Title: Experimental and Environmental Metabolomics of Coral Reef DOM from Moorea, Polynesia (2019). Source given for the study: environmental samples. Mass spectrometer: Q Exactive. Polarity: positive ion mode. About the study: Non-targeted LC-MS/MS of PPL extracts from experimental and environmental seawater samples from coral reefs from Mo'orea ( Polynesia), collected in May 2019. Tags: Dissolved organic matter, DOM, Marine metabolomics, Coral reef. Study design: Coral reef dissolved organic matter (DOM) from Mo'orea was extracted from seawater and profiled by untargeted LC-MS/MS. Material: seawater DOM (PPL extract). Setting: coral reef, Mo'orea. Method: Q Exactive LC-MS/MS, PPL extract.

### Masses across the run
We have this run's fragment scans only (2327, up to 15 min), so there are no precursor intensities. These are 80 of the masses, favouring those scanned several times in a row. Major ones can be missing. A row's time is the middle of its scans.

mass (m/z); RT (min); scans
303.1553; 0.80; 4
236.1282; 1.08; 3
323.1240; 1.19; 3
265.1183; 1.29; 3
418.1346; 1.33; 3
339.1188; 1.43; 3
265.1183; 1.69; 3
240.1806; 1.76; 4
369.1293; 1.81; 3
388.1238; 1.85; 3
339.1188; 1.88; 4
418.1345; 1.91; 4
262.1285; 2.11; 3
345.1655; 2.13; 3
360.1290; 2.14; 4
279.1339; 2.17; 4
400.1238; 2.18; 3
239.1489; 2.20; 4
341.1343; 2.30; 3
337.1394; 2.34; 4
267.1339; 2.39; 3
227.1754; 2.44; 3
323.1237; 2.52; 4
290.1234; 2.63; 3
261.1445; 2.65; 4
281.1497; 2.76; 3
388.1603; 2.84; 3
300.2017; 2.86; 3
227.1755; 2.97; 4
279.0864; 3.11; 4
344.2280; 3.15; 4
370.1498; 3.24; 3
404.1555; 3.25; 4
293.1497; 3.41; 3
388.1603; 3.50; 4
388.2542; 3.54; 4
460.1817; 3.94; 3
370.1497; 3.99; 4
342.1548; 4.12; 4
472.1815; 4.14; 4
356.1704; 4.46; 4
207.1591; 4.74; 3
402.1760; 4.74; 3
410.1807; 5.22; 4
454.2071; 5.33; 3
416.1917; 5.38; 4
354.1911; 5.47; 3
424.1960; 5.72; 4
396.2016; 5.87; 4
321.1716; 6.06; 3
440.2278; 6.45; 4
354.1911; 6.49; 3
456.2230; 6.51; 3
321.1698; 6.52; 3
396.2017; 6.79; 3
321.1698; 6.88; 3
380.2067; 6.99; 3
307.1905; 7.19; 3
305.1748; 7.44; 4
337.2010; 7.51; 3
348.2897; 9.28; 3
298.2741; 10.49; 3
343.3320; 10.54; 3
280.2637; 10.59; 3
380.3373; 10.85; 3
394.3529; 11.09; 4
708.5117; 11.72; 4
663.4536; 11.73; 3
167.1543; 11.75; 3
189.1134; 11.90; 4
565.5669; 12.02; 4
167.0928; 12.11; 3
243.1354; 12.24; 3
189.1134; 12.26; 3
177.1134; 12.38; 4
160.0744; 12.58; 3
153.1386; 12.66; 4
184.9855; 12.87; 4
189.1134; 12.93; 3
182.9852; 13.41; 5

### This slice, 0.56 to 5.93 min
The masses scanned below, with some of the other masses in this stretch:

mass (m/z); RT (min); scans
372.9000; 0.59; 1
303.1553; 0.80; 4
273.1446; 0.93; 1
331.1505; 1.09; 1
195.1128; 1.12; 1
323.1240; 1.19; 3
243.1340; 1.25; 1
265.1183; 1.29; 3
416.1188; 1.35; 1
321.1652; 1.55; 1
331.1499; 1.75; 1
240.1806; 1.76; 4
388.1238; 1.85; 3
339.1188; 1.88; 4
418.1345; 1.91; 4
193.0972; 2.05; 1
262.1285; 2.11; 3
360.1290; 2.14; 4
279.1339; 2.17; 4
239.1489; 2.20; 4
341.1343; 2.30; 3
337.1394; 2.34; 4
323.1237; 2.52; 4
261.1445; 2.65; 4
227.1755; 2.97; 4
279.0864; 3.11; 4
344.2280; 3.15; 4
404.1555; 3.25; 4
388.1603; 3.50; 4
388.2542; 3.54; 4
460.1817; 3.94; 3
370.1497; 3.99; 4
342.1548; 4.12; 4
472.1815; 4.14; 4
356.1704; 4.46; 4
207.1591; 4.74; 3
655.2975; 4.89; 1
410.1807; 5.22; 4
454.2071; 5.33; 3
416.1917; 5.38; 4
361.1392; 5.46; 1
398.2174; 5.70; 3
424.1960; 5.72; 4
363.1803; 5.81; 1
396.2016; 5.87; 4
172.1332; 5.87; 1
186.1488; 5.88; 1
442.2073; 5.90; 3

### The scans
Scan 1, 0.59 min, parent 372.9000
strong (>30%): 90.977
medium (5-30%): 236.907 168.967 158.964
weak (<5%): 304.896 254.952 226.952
Likely inorganic or metal-containing ion.

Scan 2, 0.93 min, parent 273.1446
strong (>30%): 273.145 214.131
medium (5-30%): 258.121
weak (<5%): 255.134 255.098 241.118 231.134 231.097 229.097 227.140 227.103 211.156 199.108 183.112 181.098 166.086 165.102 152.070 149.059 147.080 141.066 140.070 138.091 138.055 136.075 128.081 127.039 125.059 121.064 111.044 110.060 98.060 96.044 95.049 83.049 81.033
Composition C12H21N2O5+; not identified further.
Assigned peaks:
- 81.033 = C5H5O+
- 83.049 = C5H7O+
- 95.049 = C6H7O+
- 96.044 = C5H6NO+
- 98.060 = C5H8NO+
- 110.060 = C6H8NO+
- 111.044 = C6H7O2+
- 121.064 = C8H9O+
- 125.059 = C7H9O2+
- 127.039 = C6H7O3+
- 136.075 = C8H10NO+
- 138.055 = C7H8NO2+
- 138.091 = C8H12NO+
- 140.070 = C7H10NO2+
- 141.066 = C6H9N2O2+
- 147.080 = C10H11O+
- 149.059 = C9H9O2+
- 152.070 = C8H10NO2+
- 165.102 = C9H13N2O+
- 166.086 = C9H12NO2+
- 181.098 = C9H13N2O2+ (loss of C3H8O3)
- 183.112 = C9H15N2O2+ (loss of C3H6O3)
- 199.108 = C9H15N2O3+ (loss of C3H6O2)
- 227.103 = C10H15N2O4+ (loss of C2H6O)
- 227.140 = C11H19N2O3+ (loss of CH2O2)
- 231.097 = C9H15N2O5+ (loss of C3H6)
- 231.134 = C10H19N2O4+ (loss of C2H2O)
- 241.118 = C11H17N2O4+ (loss of CH4O)
- 255.134 = C12H19N2O4+ (loss of H2O)
- 258.121 = C11H18N2O5+•
- 273.145 = C12H21N2O5+ (precursor)

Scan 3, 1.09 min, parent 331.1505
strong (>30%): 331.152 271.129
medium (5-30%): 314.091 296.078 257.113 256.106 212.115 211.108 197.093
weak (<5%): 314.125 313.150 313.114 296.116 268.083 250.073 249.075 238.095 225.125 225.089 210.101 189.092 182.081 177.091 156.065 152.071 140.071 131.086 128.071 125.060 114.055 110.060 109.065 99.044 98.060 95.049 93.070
Precursor loses C2H4O2 to 271.129. Ranked ion formulas (unconfirmed): C14H23N2O7+ 0.57. The first would be C14H22N2O7 as [M+H]+. If C14H23N2O7+: assigned ions: 314.125 C14H20NO7+, 271.129 C12H19N2O5+, 257.113 C11H17N2O5+, 249.075 C13H13O5+, 211.108 C10H15N2O3+, 197.093 C9H13N2O3+, 189.092 C12H13O2+, 182.081 C9H12NO3+, 177.091 C11H13O2+, 156.065 C7H10NO3+, 152.071 C8H10NO2+, 140.071 C7H10NO2+, 131.086 C10H11+, 128.071 C6H10NO2+, 125.060 C7H9O2+, 114.055 C5H8NO2+, 110.060 C6H8NO+, 109.065 C7H9O+, 99.044 C5H7O2+, 98.060 C5H8NO+, 95.049 C6H7O+, 93.070 C7H9+. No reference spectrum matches.

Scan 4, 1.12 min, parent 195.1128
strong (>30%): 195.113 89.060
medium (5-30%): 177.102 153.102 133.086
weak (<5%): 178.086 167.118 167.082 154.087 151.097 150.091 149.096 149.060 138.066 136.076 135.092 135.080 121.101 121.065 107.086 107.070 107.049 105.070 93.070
Composition C10H15N2O2+; not identified further.
Assigned peaks:
- 107.086 = C8H11+ (loss of C2H4N2O2)
- 135.080 = C9H11O+ (loss of CH4N2O)
- 136.076 = C8H10NO+ (loss of C2H5NO)
- 153.102 = C8H13N2O+ (loss of C2H2O)
- 154.087 = C8H12NO2+ (loss of C2H3N)
- 167.118 = C9H15N2O+ (loss of CO)
- 177.102 = C10H13N2O+ (loss of H2O)
- 195.113 = C10H15N2O2+ (precursor)

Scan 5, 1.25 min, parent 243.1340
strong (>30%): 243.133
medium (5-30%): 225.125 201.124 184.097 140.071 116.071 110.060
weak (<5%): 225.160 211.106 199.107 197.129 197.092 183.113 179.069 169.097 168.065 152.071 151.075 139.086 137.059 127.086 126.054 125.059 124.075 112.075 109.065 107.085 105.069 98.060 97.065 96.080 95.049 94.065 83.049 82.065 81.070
Composition C11H19N2O4+; not identified further.
Assigned peaks:
- 81.070 = C6H9+
- 82.065 = C5H8N+
- 83.049 = C5H7O+
- 94.065 = C6H8N+
- 95.049 = C6H7O+
- 96.080 = C6H10N+
- 97.065 = C6H9O+
- 98.060 = C5H8NO+
- 105.069 = C8H9+
- 107.085 = C8H11+
- 109.065 = C7H9O+
- 110.060 = C6H8NO+
- 112.075 = C6H10NO+
- 116.071 = C5H10NO2+
- 124.075 = C7H10NO+
- 125.059 = C7H9O2+
- 126.054 = C6H8NO2+
- 127.086 = C6H11N2O+
- 137.059 = C8H9O2+
- 139.086 = C7H11N2O+
- 140.071 = C7H10NO2+
- 151.075 = C9H11O2+ (loss of C2H8N2O2)
- 152.071 = C8H10NO2+ (loss of C3H9NO2)
- 168.065 = C8H10NO3+ (loss of C3H9NO)
- 169.097 = C8H13N2O2+ (loss of C3H6O2)
- 179.069 = C10H11O3+
- 183.113 = C9H15N2O2+ (loss of C2H4O2)
- 184.097 = C9H14NO3+ (loss of C2H5NO)
- 197.092 = C9H13N2O3+ (loss of C2H6O)
- 197.129 = C10H17N2O2+ (loss of CH2O2)
- 201.124 = C9H17N2O3+ (loss of C2H2O)
- 243.133 = C11H19N2O4+ (precursor)

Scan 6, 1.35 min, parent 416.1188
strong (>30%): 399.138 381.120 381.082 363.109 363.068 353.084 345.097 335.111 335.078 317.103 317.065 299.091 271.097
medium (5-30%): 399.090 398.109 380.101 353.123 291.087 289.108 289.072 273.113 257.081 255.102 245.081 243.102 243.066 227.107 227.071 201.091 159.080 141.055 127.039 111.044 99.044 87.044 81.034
Composition C17H22NO11+; not identified further.
Assigned peaks:
- 81.034 = C5H5O+
- 87.044 = C4H7O2+
- 99.044 = C5H7O2+
- 111.044 = C6H7O2+
- 127.039 = C6H7O3+
- 141.055 = C7H9O3+
- 159.080 = C11H11O+
- 201.091 = C13H13O2+
- 227.071 = C14H11O3+
- 227.107 = C15H15O2+
- 243.066 = C14H11O4+
- 243.102 = C15H15O3+
- 245.081 = C14H13O4+
- 255.102 = C16H15O3+
- 257.081 = C15H13O4+
- 271.097 = C16H15O4+
- 273.113 = C16H17O4+
- 289.072 = C15H13O6+
- 289.108 = C16H17O5+
- 291.087 = C15H15O6+
- 317.065 = C16H13O7+
- 381.082 = C17H17O10+ (loss of H2O + NH3)
- 398.109 = C17H20NO10+ (loss of H2O)

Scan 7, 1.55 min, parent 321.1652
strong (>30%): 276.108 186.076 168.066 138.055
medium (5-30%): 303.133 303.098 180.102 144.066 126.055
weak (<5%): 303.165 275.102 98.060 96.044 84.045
Composition C13H25N2O7+; not identified further. Likely class: Organooxygen compounds.
Assigned peaks:
- 98.060 = C5H8NO+
- 126.055 = C6H8NO2+
- 138.055 = C7H8NO2+
- 144.066 = C6H10NO3+
- 168.066 = C8H10NO3+
- 180.102 = C10H14NO2+
- 186.076 = C8H12NO4+
- 276.108 = C11H18NO7+ (loss of C2H7N)

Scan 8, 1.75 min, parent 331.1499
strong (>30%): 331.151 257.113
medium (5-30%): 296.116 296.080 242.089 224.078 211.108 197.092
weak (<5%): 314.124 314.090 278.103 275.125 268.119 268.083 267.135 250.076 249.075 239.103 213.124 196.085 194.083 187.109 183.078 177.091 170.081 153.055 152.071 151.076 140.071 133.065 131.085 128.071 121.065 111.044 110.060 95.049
Likely formula C14H22N2O7 ([M+H]+, ion C14H23N2O7+). Likely class: Carboxylic acids and derivatives.
Assigned peaks:
- 197.092 = C9H13N2O3+
- 211.108 = C10H15N2O3+
- 257.113 = C11H17N2O5+ (loss of C3H6O2)
- 331.151 = C14H23N2O7+ (precursor)

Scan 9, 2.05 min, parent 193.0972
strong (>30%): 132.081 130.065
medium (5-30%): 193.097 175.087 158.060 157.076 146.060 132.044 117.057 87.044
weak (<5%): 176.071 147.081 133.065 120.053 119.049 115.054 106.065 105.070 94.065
Likely formula C10H12N2O2 ([M+H]+, ion C10H13N2O2+).
Assigned peaks:
- 87.044 = C4H7O2+
- 115.054 = C9H7+ (loss of CH6N2O2)
- 117.057 = C8H7N+•
- 130.065 = C9H8N+ (loss of CH5NO2)
- 132.044 = C8H6NO+ (loss of C2H7NO)
- 132.081 = C9H10N+ (loss of CH3NO2)
- 146.060 = C9H8NO+ (loss of CH5NO)
- 157.076 = C10H9N2+ (loss of 2 H2O)
- 158.060 = C10H8NO+ (loss of H2O + NH3)
- 175.087 = C10H11N2O+ (loss of H2O)
- 193.097 = C10H13N2O2+ (precursor)

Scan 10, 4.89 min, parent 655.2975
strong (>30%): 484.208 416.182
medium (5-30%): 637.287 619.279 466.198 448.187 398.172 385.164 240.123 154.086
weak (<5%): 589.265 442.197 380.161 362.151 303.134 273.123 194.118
Fragments with one fitting formula: 154.086 C8H12NO2+. Ranked ion formulas (unconfirmed): C33H43N4O10+ 0.32. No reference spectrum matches.

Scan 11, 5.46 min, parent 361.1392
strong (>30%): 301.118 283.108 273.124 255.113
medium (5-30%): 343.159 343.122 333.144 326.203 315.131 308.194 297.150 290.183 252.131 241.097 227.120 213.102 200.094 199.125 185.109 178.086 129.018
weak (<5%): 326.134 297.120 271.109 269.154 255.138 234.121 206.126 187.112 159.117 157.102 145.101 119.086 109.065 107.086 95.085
Likely formula C18H20N2O6 ([M+H]+, ion C18H21N2O6+).
Assigned peaks:
- 107.086 = C8H11+
- 129.018 = C5H5O4+
- 145.101 = C11H13+
- 178.086 = C10H12NO2+
- 213.102 = C13H13N2O+
- 241.097 = C14H13N2O2+
- 255.113 = C15H15N2O2+
- 255.138 = C17H19O2+
- 271.109 = C15H15N2O3+ (loss of C3H6O3)
- 273.124 = C15H17N2O3+ (loss of C3H4O3)
- 283.108 = C16H15N2O3+ (loss of C2H6O3)
- 301.118 = C16H17N2O4+ (loss of C2H4O2)
- 333.144 = C17H21N2O5+ (loss of CO)
Chance of each structure for C18H20N2O6 [M+H]+:
- CC1=C(CCC(=O)O)C(=Cc2[nH]c(C=O)c(C)c2CCC(=O)O)NC1=O (in silico) 0.09
- Cc1c(-c2[nH]c(C=O)c(CCC(=O)O)c2C)[nH]c(C=O)c1CCC(=O)O (in silico) 0.03
- Cc1c(C=O)[nH]c(-c2[nH]c(C=O)c(C)c2CCC(=O)O)c1CCC(=O)O (in silico) 0.03
- something else 0.85

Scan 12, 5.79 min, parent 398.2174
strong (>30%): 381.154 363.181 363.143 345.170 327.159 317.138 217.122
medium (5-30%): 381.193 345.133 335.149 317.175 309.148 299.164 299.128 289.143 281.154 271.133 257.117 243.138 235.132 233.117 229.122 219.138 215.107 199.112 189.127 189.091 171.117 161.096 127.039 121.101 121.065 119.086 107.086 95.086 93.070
Likely formula C20H28O7 ([M+NH4]+, ion C20H32NO7+).
Assigned peaks:
- 93.070 = C7H9+
- 95.086 = C7H11+
- 107.086 = C8H11+
- 119.086 = C9H11+
- 121.065 = C8H9O+
- 121.101 = C9H13+
- 127.039 = C6H7O3+
- 161.096 = C11H13O+
- 171.117 = C13H15+
- 189.091 = C12H13O2+
- 189.127 = C13H17O+
- 199.112 = C14H15O+
- 215.107 = C14H15O2+
- 217.122 = C14H17O2+
- 219.138 = C14H19O2+
- 233.117 = C14H17O3+
- 235.132 = C14H19O3+
- 271.133 = C17H19O3+
- 281.154 = C19H21O2+
- 289.143 = C17H21O4+
- 299.128 = C18H19O4+
- 299.164 = C19H23O3+
- 309.148 = C20H21O3+
- 317.138 = C18H21O5+
- 317.175 = C19H25O4+
- 327.159 = C20H23O4+
- 335.149 = C18H23O6+
- 345.170 = C20H25O5+ (loss of 2 H2O + NH3)
- 363.181 = C20H27O6+ (loss of H2O + NH3)

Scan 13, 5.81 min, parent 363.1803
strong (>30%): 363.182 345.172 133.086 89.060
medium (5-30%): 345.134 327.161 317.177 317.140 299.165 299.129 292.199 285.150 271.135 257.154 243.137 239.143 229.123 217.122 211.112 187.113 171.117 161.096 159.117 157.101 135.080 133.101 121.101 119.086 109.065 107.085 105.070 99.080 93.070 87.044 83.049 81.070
Likely formula C20H26O6 ([M+H]+, ion C20H27O6+).
Assigned peaks:
- 81.070 = C6H9+
- 83.049 = C5H7O+
- 87.044 = C4H7O2+
- 89.060 = C4H9O2+
- 93.070 = C7H9+
- 99.080 = C6H11O+
- 105.070 = C8H9+
- 107.085 = C8H11+
- 109.065 = C7H9O+
- 119.086 = C9H11+
- 121.101 = C9H13+
- 133.086 = C6H13O3+
- 133.101 = C10H13+
- 135.080 = C9H11O+
- 157.101 = C12H13+
- 159.117 = C12H15+
- 161.096 = C11H13O+
- 171.117 = C13H15+
- 187.113 = C13H15O+
- 211.112 = C15H15O+
- 217.122 = C14H17O2+
- 229.123 = C15H17O2+
- 239.143 = C17H19O+
- 257.154 = C17H21O2+
- 299.129 = C18H19O4+
- 299.165 = C19H23O3+ (loss of CH2O2 + H2O)
- 363.182 = C20H27O6+ (precursor)

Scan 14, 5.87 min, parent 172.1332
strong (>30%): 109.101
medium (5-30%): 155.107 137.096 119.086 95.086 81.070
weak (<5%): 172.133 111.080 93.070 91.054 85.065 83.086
Likely formula C9H14O2 ([M+NH4]+, ion C9H18NO2+).
Assigned peaks:
- 81.070 = C6H9+ (loss of C3H9NO2)
- 83.086 = C6H11+ (loss of C3H7NO2)
- 95.086 = C7H11+ (loss of C2H7NO2)
- 109.101 = C8H13+ (loss of CH5NO2)
- 119.086 = C9H11+ (loss of 2 H2O + NH3)
- 137.096 = C9H13O+ (loss of H2O + NH3)
- 155.107 = C9H15O2+ (loss of NH3)
- 172.133 = C9H18NO2+ (precursor)

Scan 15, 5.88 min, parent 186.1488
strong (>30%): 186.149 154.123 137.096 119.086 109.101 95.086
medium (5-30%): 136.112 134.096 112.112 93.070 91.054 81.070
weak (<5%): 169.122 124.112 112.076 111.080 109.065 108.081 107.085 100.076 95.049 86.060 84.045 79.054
Composition C10H20NO2+; not identified further.
Assigned peaks:
- 79.054 = C6H7+
- 81.070 = C6H9+
- 91.054 = C7H7+
- 93.070 = C7H9+
- 95.049 = C6H7O+
- 95.086 = C7H11+ (loss of C3H9NO2)
- 100.076 = C5H10NO+ (loss of C5H10O)
- 109.101 = C8H13+ (loss of C2H7NO2)
- 112.112 = C7H14N+ (loss of C3H6O2)
- 119.086 = C9H11+
- 124.112 = C8H14N+ (loss of C2H6O2)
- 134.096 = C9H12N+
- 136.112 = C9H14N+
- 137.096 = C9H13O+
- 154.123 = C9H16NO+ (loss of CH4O)
- 186.149 = C10H20NO2+ (precursor)

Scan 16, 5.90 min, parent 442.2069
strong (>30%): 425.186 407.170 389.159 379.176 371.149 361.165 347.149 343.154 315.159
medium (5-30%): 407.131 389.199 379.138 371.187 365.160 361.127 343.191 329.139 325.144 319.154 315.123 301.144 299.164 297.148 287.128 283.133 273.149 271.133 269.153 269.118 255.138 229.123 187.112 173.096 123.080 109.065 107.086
Likely formula C21H28O9 ([M+NH4]+, ion C21H32NO9+).
Assigned peaks:
- 107.086 = C8H11+
- 109.065 = C7H9O+
- 123.080 = C8H11O+
- 173.096 = C12H13O+
- 187.112 = C13H15O+
- 229.123 = C15H17O2+
- 269.153 = C18H21O2+
- 273.149 = C17H21O3+
- 283.133 = C18H19O3+
- 297.148 = C19H21O3+
- 299.164 = C19H23O3+
- 301.144 = C18H21O4+
- 315.123 = C18H19O5+
- 315.159 = C19H23O4+
- 319.154 = C18H23O5+
- 325.144 = C20H21O4+
- 329.139 = C19H21O5+
- 343.154 = C20H23O5+
- 347.149 = C19H23O6+
- 361.165 = C20H25O6+
- 365.160 = C19H25O7+ (loss of C2H7NO2)
- 371.149 = C21H23O6+
- 379.176 = C20H27O7+ (loss of CH5NO2)
- 389.159 = C21H25O7+ (loss of 2 H2O + NH3)
- 407.170 = C21H27O8+ (loss of H2O + NH3)

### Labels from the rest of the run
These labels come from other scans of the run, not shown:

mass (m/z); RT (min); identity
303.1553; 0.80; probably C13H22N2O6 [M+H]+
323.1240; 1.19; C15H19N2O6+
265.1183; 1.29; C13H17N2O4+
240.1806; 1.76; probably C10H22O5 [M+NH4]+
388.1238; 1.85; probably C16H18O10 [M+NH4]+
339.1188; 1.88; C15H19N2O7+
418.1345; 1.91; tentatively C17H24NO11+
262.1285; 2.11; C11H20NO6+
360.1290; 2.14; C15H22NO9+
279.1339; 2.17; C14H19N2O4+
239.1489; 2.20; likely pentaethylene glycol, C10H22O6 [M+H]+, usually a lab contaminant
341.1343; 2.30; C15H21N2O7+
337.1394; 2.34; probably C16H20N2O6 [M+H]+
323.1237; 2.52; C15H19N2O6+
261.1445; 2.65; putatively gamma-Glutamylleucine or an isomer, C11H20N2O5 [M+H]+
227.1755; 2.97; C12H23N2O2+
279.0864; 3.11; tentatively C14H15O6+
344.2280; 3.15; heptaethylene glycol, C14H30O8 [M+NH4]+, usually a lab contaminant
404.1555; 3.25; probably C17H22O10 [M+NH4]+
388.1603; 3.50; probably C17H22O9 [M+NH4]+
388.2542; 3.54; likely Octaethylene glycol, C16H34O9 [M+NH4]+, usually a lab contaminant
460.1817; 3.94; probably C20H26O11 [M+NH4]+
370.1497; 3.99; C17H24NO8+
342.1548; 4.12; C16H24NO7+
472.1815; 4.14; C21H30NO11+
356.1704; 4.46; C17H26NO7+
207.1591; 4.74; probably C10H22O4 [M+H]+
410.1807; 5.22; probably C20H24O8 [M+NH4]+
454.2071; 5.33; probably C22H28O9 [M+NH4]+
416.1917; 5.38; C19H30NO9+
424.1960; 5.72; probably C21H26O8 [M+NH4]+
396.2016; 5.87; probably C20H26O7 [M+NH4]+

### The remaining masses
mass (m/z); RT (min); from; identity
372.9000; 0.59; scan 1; probably an inorganic or metal-containing ion
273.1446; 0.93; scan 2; C12H21N2O5+
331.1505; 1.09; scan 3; not assigned
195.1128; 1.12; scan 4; C10H15N2O2+
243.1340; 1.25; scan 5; C11H19N2O4+
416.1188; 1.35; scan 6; C17H22NO11+
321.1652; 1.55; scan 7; C13H25N2O7+
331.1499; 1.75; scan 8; probably C14H22N2O7 [M+H]+
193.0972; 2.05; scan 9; probably C10H12N2O2 [M+H]+
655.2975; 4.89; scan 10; not assigned
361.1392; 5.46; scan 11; probably C18H20N2O6 [M+H]+
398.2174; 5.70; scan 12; probably C20H28O7 [M+NH4]+
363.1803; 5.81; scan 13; probably C20H26O6 [M+H]+
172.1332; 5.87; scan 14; probably C9H14O2 [M+NH4]+
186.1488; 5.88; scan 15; C10H20NO2+
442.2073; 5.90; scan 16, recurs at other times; probably C21H28O9 [M+NH4]+ (perhaps background, or a peak's tail)